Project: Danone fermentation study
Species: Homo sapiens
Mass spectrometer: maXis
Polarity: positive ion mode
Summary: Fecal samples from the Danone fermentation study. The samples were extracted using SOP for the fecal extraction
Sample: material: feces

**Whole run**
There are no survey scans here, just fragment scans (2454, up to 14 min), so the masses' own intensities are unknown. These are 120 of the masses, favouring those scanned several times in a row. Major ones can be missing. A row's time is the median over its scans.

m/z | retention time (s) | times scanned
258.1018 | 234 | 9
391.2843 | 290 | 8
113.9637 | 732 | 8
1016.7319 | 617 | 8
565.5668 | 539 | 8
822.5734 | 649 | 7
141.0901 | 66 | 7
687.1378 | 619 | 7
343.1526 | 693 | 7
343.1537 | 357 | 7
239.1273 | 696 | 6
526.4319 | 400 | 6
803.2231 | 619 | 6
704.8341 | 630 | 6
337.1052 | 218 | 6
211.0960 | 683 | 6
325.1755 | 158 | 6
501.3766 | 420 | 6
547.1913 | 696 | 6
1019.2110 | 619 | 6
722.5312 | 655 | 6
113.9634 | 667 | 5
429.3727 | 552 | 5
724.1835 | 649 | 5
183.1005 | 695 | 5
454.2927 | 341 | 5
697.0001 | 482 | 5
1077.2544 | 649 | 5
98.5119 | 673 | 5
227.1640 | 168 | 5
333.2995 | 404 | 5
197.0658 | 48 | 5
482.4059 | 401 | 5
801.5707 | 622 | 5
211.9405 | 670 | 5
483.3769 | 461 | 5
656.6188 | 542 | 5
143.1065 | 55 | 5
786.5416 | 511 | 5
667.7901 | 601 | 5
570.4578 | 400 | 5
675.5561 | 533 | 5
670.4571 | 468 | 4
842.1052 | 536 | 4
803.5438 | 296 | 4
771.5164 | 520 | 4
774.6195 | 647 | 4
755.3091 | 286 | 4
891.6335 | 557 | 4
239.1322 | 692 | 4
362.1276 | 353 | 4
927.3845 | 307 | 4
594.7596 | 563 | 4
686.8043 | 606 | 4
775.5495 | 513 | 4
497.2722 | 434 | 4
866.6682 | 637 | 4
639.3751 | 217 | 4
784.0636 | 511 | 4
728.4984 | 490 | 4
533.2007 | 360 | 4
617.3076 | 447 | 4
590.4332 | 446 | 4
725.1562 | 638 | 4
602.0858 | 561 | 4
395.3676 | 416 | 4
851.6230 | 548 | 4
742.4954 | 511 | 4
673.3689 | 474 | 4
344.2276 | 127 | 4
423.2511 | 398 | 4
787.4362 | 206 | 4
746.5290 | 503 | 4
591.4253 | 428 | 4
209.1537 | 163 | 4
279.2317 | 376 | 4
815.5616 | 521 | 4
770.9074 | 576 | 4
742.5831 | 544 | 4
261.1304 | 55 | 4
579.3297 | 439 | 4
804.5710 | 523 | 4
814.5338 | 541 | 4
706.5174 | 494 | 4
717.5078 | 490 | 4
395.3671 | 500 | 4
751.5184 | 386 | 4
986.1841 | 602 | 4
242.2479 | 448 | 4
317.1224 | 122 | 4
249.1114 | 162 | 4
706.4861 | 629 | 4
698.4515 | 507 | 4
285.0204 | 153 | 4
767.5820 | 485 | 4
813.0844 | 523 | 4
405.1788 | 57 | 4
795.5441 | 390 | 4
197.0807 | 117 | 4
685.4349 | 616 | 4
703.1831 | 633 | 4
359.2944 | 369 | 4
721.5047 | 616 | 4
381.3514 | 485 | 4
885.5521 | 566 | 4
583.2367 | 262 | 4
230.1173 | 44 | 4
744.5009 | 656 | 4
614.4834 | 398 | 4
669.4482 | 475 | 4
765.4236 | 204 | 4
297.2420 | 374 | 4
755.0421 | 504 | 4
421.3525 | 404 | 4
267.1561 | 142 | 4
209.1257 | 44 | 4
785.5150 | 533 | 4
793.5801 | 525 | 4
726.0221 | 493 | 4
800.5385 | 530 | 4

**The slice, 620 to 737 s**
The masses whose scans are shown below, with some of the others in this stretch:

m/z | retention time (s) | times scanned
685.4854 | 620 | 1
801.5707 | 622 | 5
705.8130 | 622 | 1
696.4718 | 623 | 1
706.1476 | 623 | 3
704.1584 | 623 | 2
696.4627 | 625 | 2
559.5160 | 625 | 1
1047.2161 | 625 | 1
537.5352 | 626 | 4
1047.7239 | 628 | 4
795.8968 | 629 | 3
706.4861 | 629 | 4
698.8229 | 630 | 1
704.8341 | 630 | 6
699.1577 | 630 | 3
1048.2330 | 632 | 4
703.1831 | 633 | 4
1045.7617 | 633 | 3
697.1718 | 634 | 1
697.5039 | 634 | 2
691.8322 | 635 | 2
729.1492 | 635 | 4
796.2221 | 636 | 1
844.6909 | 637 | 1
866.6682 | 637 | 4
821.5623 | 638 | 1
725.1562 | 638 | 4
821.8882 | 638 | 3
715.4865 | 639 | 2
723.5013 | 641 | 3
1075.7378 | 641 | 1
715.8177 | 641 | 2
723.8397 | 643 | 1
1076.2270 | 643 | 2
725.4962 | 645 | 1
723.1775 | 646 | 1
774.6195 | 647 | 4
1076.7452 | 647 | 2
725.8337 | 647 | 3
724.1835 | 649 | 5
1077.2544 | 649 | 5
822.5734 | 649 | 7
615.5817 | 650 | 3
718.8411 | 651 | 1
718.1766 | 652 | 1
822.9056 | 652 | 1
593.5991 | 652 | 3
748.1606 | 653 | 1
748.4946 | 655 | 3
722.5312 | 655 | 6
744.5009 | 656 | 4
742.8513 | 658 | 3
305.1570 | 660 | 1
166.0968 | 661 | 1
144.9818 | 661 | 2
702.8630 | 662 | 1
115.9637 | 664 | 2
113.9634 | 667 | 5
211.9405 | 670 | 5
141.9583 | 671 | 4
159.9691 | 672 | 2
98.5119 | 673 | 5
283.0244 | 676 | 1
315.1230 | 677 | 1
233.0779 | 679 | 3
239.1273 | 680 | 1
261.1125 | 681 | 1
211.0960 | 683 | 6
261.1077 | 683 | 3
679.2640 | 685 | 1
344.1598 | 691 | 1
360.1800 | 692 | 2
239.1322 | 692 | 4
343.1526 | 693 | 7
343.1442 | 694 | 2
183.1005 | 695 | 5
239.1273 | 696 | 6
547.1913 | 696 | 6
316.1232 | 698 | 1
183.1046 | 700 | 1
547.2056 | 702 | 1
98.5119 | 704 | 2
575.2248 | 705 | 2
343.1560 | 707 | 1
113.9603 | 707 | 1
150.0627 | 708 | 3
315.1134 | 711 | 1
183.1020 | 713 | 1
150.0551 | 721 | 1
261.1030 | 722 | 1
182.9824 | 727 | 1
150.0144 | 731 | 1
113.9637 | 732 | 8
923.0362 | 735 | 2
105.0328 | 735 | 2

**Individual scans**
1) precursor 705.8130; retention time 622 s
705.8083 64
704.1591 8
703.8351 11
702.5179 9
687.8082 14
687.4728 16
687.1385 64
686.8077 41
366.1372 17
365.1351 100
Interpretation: No confident formula. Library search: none.

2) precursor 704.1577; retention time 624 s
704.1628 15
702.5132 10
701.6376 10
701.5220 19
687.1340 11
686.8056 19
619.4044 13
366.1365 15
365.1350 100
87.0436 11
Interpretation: Formula candidates: C27H31FN3O18+, score 0.97. Under C27H31FN3O18+: peaks explained: 687.1340 C27H28FN2O18+, 87.0436 C4H7O2+. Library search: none.

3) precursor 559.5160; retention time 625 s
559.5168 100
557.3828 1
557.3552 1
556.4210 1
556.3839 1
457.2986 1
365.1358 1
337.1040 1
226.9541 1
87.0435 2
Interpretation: Ion formula probably C34H68N2NaO2+. Another ion of the same compound would help confirm this.

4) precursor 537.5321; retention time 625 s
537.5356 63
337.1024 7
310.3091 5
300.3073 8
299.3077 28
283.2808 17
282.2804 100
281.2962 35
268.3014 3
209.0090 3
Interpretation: Tentatively N-[2-(hexadecanoylamino)ethyl]hexadecanamide, CCCCCCCCCCCCCCCC(=O)NCCNC(=O)CCCCCCCCCCCCCCC or a related isomer (C34H68N2O2, [M+H]+). This scan alone may not settle the call.
Peak formulas, by exact mass: 537.5356 C34H69N2O2+ precursor; 310.3091 C20H40NO+; 282.2804 C18H36NO+; 281.2962 C18H37N2+

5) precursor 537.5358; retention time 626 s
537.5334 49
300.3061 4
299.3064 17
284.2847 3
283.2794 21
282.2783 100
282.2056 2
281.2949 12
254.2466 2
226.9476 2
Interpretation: Tentatively N-[2-(hexadecanoylamino)ethyl]hexadecanamide, CCCCCCCCCCCCCCCC(=O)NCCNC(=O)CCCCCCCCCCCCCCC or a related isomer (C34H68N2O2, [M+H]+). This scan alone may not settle the call.
Peak formulas, by exact mass: 537.5334 C34H69N2O2+ precursor; 299.3064 C18H39N2O+; 282.2783 C18H36NO+; 281.2949 C18H37N2+

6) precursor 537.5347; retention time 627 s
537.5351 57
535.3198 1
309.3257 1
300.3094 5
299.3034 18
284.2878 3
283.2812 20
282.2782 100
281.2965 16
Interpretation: Tentatively N-[2-(hexadecanoylamino)ethyl]hexadecanamide, CCCCCCCCCCCCCCCC(=O)NCCNC(=O)CCCCCCCCCCCCCCC or a related isomer (C34H68N2O2, [M+H]+). Class: Fatty Acyls.
Peak formulas, by exact mass: 537.5351 C34H69N2O2+ precursor; 299.3034 C18H39N2O+; 282.2782 C18H36NO+

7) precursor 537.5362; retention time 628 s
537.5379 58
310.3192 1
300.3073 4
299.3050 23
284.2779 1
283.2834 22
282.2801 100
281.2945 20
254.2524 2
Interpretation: Tentatively N-[2-(hexadecanoylamino)ethyl]hexadecanamide, CCCCCCCCCCCCCCCC(=O)NCCNC(=O)CCCCCCCCCCCCCCC or a related isomer (C34H68N2O2, [M+H]+). Class: Fatty Acyls.
Peak formulas, by exact mass: 537.5379 C34H69N2O2+ precursor; 299.3050 C18H39N2O+; 282.2801 C18H36NO+; 281.2945 C18H37N2+

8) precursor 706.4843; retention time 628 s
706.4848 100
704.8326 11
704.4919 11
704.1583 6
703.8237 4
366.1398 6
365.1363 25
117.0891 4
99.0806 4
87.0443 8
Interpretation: Low-mass fragments fit 99.0806 C6H11O+, 87.0443 C4H7O2+. No confident formula. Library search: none.

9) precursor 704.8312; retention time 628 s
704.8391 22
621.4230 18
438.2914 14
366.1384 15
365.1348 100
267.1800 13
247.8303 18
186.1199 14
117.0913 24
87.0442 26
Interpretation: Low-mass fragments fit 117.0913 C6H13O2+, 87.0442 C4H7O2+. No confident formula. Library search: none.

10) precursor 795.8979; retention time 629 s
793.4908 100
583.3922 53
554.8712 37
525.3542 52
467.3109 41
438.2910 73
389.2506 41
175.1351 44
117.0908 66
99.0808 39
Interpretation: Low-mass fragments fit 99.0808 C6H11O+. No confident formula. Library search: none.

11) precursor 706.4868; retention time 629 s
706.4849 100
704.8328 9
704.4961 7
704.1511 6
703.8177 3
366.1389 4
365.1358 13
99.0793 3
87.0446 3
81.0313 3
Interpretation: Low-mass fragments fit 87.0446 C4H7O2+. No confident formula. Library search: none.

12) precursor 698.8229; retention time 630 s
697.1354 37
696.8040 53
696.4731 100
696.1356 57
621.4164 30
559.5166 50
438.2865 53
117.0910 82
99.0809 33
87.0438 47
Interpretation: Low-mass fragments fit 117.0910 C6H13O2+, 99.0809 C6H11O+, 87.0438 C4H7O2+. No confident formula. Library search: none.

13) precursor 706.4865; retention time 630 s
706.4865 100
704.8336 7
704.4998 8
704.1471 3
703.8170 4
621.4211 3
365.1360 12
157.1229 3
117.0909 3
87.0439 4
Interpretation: Low-mass fragments fit 157.1229 C9H17O2+, 87.0439 C4H7O2+. No confident formula. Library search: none.

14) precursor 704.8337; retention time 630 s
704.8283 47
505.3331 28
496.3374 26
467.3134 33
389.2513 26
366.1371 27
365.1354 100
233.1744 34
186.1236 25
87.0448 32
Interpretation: Low-mass fragments fit 87.0448 C4H7O2+. No confident formula. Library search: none.

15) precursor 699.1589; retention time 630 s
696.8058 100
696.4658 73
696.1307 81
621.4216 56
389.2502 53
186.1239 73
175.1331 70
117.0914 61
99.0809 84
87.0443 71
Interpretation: Low-mass fragments fit 117.0914 C6H13O2+, 99.0809 C6H11O+, 87.0443 C4H7O2+. No confident formula. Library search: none.

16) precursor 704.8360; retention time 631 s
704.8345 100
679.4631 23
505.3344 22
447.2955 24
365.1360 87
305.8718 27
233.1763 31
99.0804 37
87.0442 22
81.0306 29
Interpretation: Low-mass fragments fit 87.0442 C4H7O2+. No confident formula. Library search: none.

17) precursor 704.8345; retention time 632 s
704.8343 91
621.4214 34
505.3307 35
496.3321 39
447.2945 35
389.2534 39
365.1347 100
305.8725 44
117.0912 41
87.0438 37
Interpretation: Low-mass fragments fit 117.0912 C6H13O2+, 87.0438 C4H7O2+. No confident formula. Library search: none.

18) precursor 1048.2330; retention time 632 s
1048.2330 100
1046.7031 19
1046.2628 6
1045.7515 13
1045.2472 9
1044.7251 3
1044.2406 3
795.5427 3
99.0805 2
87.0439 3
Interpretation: Low-mass fragments fit 99.0805 C6H11O+, 87.0439 C4H7O2+. No confident formula. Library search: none.

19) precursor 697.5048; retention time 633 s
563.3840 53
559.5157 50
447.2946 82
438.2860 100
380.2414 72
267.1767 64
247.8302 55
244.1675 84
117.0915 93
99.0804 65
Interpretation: Low-mass fragments fit 117.0915 C6H13O2+. No confident formula. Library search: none.

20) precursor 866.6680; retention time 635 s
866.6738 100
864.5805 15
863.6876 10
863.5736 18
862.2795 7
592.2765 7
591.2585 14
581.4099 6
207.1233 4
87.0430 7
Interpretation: Ion formula probably C48H93NNaO10+. Another ion of the same compound would help confirm this.

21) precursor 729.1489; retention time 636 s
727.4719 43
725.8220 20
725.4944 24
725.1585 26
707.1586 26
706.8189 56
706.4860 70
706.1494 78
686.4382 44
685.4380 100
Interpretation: No confident formula. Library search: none.

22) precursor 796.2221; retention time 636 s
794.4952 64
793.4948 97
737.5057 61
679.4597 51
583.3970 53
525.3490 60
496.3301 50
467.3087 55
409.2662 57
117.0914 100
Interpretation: Low-mass fragments fit 117.0914 C6H13O2+. No confident formula. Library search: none.

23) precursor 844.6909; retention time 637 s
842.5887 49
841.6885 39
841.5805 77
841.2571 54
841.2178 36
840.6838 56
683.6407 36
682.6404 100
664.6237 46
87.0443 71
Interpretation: Ion formula probably C48H94NO10+. This scan alone may not settle the call.

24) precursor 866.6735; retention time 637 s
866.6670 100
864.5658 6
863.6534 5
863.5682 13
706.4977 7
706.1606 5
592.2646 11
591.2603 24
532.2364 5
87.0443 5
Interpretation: Ion formula probably C48H93NNaO10+. Another ion of the same compound would help confirm this.

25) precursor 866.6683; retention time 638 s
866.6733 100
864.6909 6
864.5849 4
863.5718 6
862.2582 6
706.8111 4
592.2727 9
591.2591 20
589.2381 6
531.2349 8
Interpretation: Ion formula probably C48H93NNaO10+. Another ion of the same compound would help confirm this.

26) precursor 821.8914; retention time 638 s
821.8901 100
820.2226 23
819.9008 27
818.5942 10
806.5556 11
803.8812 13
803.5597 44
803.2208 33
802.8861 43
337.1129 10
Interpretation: Neutral losses: H2O to 803.8812. No confident formula. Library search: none.

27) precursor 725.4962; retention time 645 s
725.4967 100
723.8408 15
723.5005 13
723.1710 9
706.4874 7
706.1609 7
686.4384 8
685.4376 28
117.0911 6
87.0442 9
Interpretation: Low-mass fragments fit 117.0911 C6H13O2+, 87.0442 C4H7O2+. No confident formula. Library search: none.

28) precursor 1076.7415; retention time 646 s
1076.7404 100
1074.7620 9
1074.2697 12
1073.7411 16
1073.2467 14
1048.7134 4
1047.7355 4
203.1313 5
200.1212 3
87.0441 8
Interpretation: Neutral losses: C2H4 to 1048.7134. Low-mass fragments fit 87.0441 C4H7O2+. No confident formula. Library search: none.

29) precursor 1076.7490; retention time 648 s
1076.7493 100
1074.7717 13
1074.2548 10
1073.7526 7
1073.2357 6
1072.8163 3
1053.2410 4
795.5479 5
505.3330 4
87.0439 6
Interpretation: Low-mass fragments fit 87.0439 C4H7O2+. No confident formula. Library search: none.

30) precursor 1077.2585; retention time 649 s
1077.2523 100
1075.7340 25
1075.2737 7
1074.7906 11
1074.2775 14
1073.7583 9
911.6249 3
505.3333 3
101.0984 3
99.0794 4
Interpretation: No confident formula. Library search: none.

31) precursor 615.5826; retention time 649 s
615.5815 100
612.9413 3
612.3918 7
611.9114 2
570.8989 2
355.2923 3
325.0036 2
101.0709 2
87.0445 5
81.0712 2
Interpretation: Ion formula probably C38H76N2NaO2+. Another ion of the same compound would help confirm this.

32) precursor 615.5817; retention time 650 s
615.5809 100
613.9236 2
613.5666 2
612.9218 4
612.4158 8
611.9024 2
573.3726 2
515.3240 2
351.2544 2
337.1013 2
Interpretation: Ion formula probably C38H76N2NaO2+. Another ion of the same compound would help confirm this.

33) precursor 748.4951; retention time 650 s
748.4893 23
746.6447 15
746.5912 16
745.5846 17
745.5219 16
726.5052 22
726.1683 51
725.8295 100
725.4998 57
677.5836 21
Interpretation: No confident formula. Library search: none.

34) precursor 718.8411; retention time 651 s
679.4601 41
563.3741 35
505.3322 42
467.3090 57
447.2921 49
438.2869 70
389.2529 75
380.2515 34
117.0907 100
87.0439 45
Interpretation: Low-mass fragments fit 87.0439 C4H7O2+. No confident formula. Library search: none.

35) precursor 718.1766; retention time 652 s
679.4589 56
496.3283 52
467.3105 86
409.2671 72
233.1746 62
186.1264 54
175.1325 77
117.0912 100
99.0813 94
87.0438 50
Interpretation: Low-mass fragments fit 117.0912 C6H13O2+, 99.0813 C6H11O+, 87.0438 C4H7O2+. No confident formula. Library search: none.

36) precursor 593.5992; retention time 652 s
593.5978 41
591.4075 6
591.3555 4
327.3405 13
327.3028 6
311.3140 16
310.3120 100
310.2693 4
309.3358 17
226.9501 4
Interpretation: Ion formula probably C38H77N2O2+.

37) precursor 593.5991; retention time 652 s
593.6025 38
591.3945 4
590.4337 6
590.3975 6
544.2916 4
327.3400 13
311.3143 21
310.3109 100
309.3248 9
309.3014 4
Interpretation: Tentatively CCCCCCCCCCCCCCCCCC(=O)NCCNC(=O)CCCCCCCCCCCCCCCCC or a related isomer (C38H76N2O2, [M+H]+). This scan alone may not settle the call.
Peak formulas, by exact mass: 593.6025 C38H77N2O2+ precursor; 310.3109 C20H40NO+; 309.3248 C20H41N2+

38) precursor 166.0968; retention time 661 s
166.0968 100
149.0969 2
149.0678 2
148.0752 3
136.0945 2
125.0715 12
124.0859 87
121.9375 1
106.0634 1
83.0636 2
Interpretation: C8H12N3O+; most likely C8H11N3O as [M+H]+. No structure assigned. Class: Organonitrogen compounds.
Possible structures for C8H11N3O [M+H]+ (probability): N-(4,6-dimethylpyrimidin-2-yl)acetamide, CC(=O)Nc1nc(C)cc(C)n1: 5%; N-(2,5-dimethylpyrimidin-4-yl)acetamide, CC(=O)Nc1nc(C)ncc1C (in silico): 5%; none of these: 90%
Peak formulas, by exact mass: 166.0968 C8H12N3O+ precursor; 125.0715 C6H9N2O+ (C2H3N lost); 124.0859 C6H10N3+ (C2H2O lost)

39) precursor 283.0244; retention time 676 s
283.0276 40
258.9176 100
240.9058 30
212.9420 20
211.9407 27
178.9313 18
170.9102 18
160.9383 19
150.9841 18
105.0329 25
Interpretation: Reads as inorganic or metal-containing ion.

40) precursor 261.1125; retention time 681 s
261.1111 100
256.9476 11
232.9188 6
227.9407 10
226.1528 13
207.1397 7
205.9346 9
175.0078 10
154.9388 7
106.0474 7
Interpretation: Ion formula probably C15H17O4+. This scan alone may not settle the call.

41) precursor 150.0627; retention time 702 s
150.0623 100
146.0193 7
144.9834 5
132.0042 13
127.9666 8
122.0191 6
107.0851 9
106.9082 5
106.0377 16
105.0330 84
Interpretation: Ion formula C9H9O2+; adduct and structure open. The selected precursor is its M+1 isotope peak.

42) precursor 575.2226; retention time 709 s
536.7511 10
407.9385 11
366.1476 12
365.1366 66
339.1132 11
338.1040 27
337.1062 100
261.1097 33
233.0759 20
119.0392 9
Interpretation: C31H36NaO9+; most likely C31H36O9 as [M+Na]+. No structure assigned. This scan alone may not settle the call.
Peak formulas, by exact mass: 366.1476 C22H22O5+•; 337.1062 C20H17O5+; 261.1097 C13H18NaO4+

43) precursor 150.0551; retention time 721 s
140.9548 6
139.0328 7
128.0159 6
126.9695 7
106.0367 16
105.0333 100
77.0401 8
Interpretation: Ion formula C8H8NO2+; adduct and structure open.
Peak formulas, by exact mass: 105.0333 C7H5O+ (CH3NO lost)

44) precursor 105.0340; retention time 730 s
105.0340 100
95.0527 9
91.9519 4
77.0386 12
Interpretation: Ion formula C7H5O+; adduct and structure open.

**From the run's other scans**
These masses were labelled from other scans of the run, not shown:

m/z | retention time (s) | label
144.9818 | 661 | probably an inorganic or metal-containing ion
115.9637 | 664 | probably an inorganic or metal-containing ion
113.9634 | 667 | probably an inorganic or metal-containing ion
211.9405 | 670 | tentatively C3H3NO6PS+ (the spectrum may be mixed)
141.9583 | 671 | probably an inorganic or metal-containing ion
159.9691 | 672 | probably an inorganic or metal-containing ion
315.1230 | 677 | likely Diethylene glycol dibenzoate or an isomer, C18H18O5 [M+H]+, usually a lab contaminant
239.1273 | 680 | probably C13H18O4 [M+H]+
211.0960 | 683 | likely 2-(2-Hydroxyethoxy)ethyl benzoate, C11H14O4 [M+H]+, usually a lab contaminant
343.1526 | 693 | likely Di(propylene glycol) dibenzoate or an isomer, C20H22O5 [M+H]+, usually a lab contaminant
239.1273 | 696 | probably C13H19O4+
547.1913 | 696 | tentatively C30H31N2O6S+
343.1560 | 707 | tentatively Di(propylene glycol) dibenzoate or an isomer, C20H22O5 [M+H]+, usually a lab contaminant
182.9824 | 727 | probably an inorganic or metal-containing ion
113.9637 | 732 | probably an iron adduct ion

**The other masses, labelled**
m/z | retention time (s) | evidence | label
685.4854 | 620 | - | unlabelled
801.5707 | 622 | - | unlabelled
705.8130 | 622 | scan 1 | unlabelled
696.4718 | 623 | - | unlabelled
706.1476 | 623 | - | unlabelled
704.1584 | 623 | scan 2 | unlabelled
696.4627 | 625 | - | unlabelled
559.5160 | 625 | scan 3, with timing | probably [M+Na]+ of the molecule that gives 537.5352 (tentatively N-[2-(hexadecanoylamino)ethyl]hexadecanamide or an isomer), usually a lab contaminant
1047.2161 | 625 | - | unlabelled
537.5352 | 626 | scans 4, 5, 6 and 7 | tentatively N-[2-(hexadecanoylamino)ethyl]hexadecanamide or an isomer, C34H68N2O2 [M+H]+, usually a lab contaminant
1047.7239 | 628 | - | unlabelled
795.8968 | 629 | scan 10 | unlabelled
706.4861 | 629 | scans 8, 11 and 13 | unlabelled
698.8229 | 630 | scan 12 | unlabelled
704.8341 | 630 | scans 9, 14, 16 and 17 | unlabelled
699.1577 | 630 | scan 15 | unlabelled
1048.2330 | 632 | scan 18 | unlabelled
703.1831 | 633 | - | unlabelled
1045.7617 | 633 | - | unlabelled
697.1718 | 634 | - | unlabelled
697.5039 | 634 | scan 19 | unlabelled
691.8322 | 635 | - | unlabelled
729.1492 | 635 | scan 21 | unlabelled
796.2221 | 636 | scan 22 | unlabelled
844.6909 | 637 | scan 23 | tentatively C48H94NO10+
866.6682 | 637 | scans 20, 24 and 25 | tentatively C48H93NNaO10+
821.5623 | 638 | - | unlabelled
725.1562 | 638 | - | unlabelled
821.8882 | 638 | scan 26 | unlabelled
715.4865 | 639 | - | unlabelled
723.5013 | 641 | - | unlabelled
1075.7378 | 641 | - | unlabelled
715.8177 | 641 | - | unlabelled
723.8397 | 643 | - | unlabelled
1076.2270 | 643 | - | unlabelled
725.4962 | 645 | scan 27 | unlabelled
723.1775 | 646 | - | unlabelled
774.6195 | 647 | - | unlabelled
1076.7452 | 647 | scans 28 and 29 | unlabelled
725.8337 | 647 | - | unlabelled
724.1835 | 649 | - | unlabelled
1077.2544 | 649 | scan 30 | unlabelled
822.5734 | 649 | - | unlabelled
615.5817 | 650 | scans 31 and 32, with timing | probably [M+Na]+ of the molecule that gives 593.5991 (C38H76N2O2), usually a lab contaminant
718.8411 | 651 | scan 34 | unlabelled
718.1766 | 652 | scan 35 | unlabelled
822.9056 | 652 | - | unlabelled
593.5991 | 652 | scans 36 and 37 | tentatively CCCCCCCCCCCCCCCCCC(=O)NCCNC(=O)CCCCCCCCCCCCCCCCC or an isomer, C38H76N2O2 [M+H]+, usually a lab contaminant
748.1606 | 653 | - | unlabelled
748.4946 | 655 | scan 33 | unlabelled
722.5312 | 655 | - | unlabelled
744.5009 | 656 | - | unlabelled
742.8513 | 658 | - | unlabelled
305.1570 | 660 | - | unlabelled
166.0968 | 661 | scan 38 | probably C8H11N3O [M+H]+
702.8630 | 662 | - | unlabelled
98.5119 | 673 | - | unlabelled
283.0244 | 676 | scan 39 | probably an inorganic or metal-containing ion
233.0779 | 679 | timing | probably [M+Na]+ of the molecule that gives 211.0960 (likely 2-(2-Hydroxyethoxy)ethyl benzoate), usually a lab contaminant
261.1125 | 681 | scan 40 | tentatively C15H17O4+
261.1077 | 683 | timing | probably [M+Na]+ of the molecule that gives 239.1273 (C13H18O4)
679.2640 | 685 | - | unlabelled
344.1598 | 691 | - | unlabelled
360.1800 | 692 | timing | probably [M+NH4]+ of the molecule that gives 343.1526 (likely Di(propylene glycol) dibenzoate or an isomer), usually a lab contaminant
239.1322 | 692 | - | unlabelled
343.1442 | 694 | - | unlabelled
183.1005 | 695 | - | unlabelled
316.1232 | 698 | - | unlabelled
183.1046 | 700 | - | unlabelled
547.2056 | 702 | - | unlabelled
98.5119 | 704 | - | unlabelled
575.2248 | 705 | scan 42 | probably C31H36O9 [M+Na]+
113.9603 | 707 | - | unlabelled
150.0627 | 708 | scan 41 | perhaps an isotope peak of C9H9O2+
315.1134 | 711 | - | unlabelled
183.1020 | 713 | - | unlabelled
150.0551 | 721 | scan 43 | C8H8NO2+
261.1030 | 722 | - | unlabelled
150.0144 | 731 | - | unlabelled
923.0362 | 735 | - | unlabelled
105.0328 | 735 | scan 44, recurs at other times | probably C7H5O+ (perhaps background, or a peak's tail)

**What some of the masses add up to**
- At 626 s, 2 masses probably come from one molecule, tentatively N-[2-(hexadecanoylamino)ethyl]hexadecanamide or an isomer (C34H68N2O2), usually a lab contaminant: 537.5352 [M+H]+ and 559.5160 [M+Na]+.
- At 652 s, 2 masses probably come from one molecule, tentatively CCCCCCCCCCCCCCCCCC(=O)NCCNC(=O)CCCCCCCCCCCCCCCCC or an isomer (C38H76N2O2), usually a lab contaminant: 593.5991 [M+H]+ and 615.5817 [M+Na]+.
- At 680 s, 2 masses probably come from one molecule, C13H18O4: 239.1273 [M+H]+ and 261.1077 [M+Na]+.
- At 683 s, 2 masses probably come from one molecule, likely 2-(2-Hydroxyethoxy)ethyl benzoate (C11H14O4), usually a lab contaminant: 211.0960 [M+H]+ and 233.0779 [M+Na]+.
- At 693 s, 2 masses probably come from one molecule, likely Di(propylene glycol) dibenzoate or an isomer (C20H22O5), usually a lab contaminant: 343.1526 [M+H]+ and 360.1800 [M+NH4]+.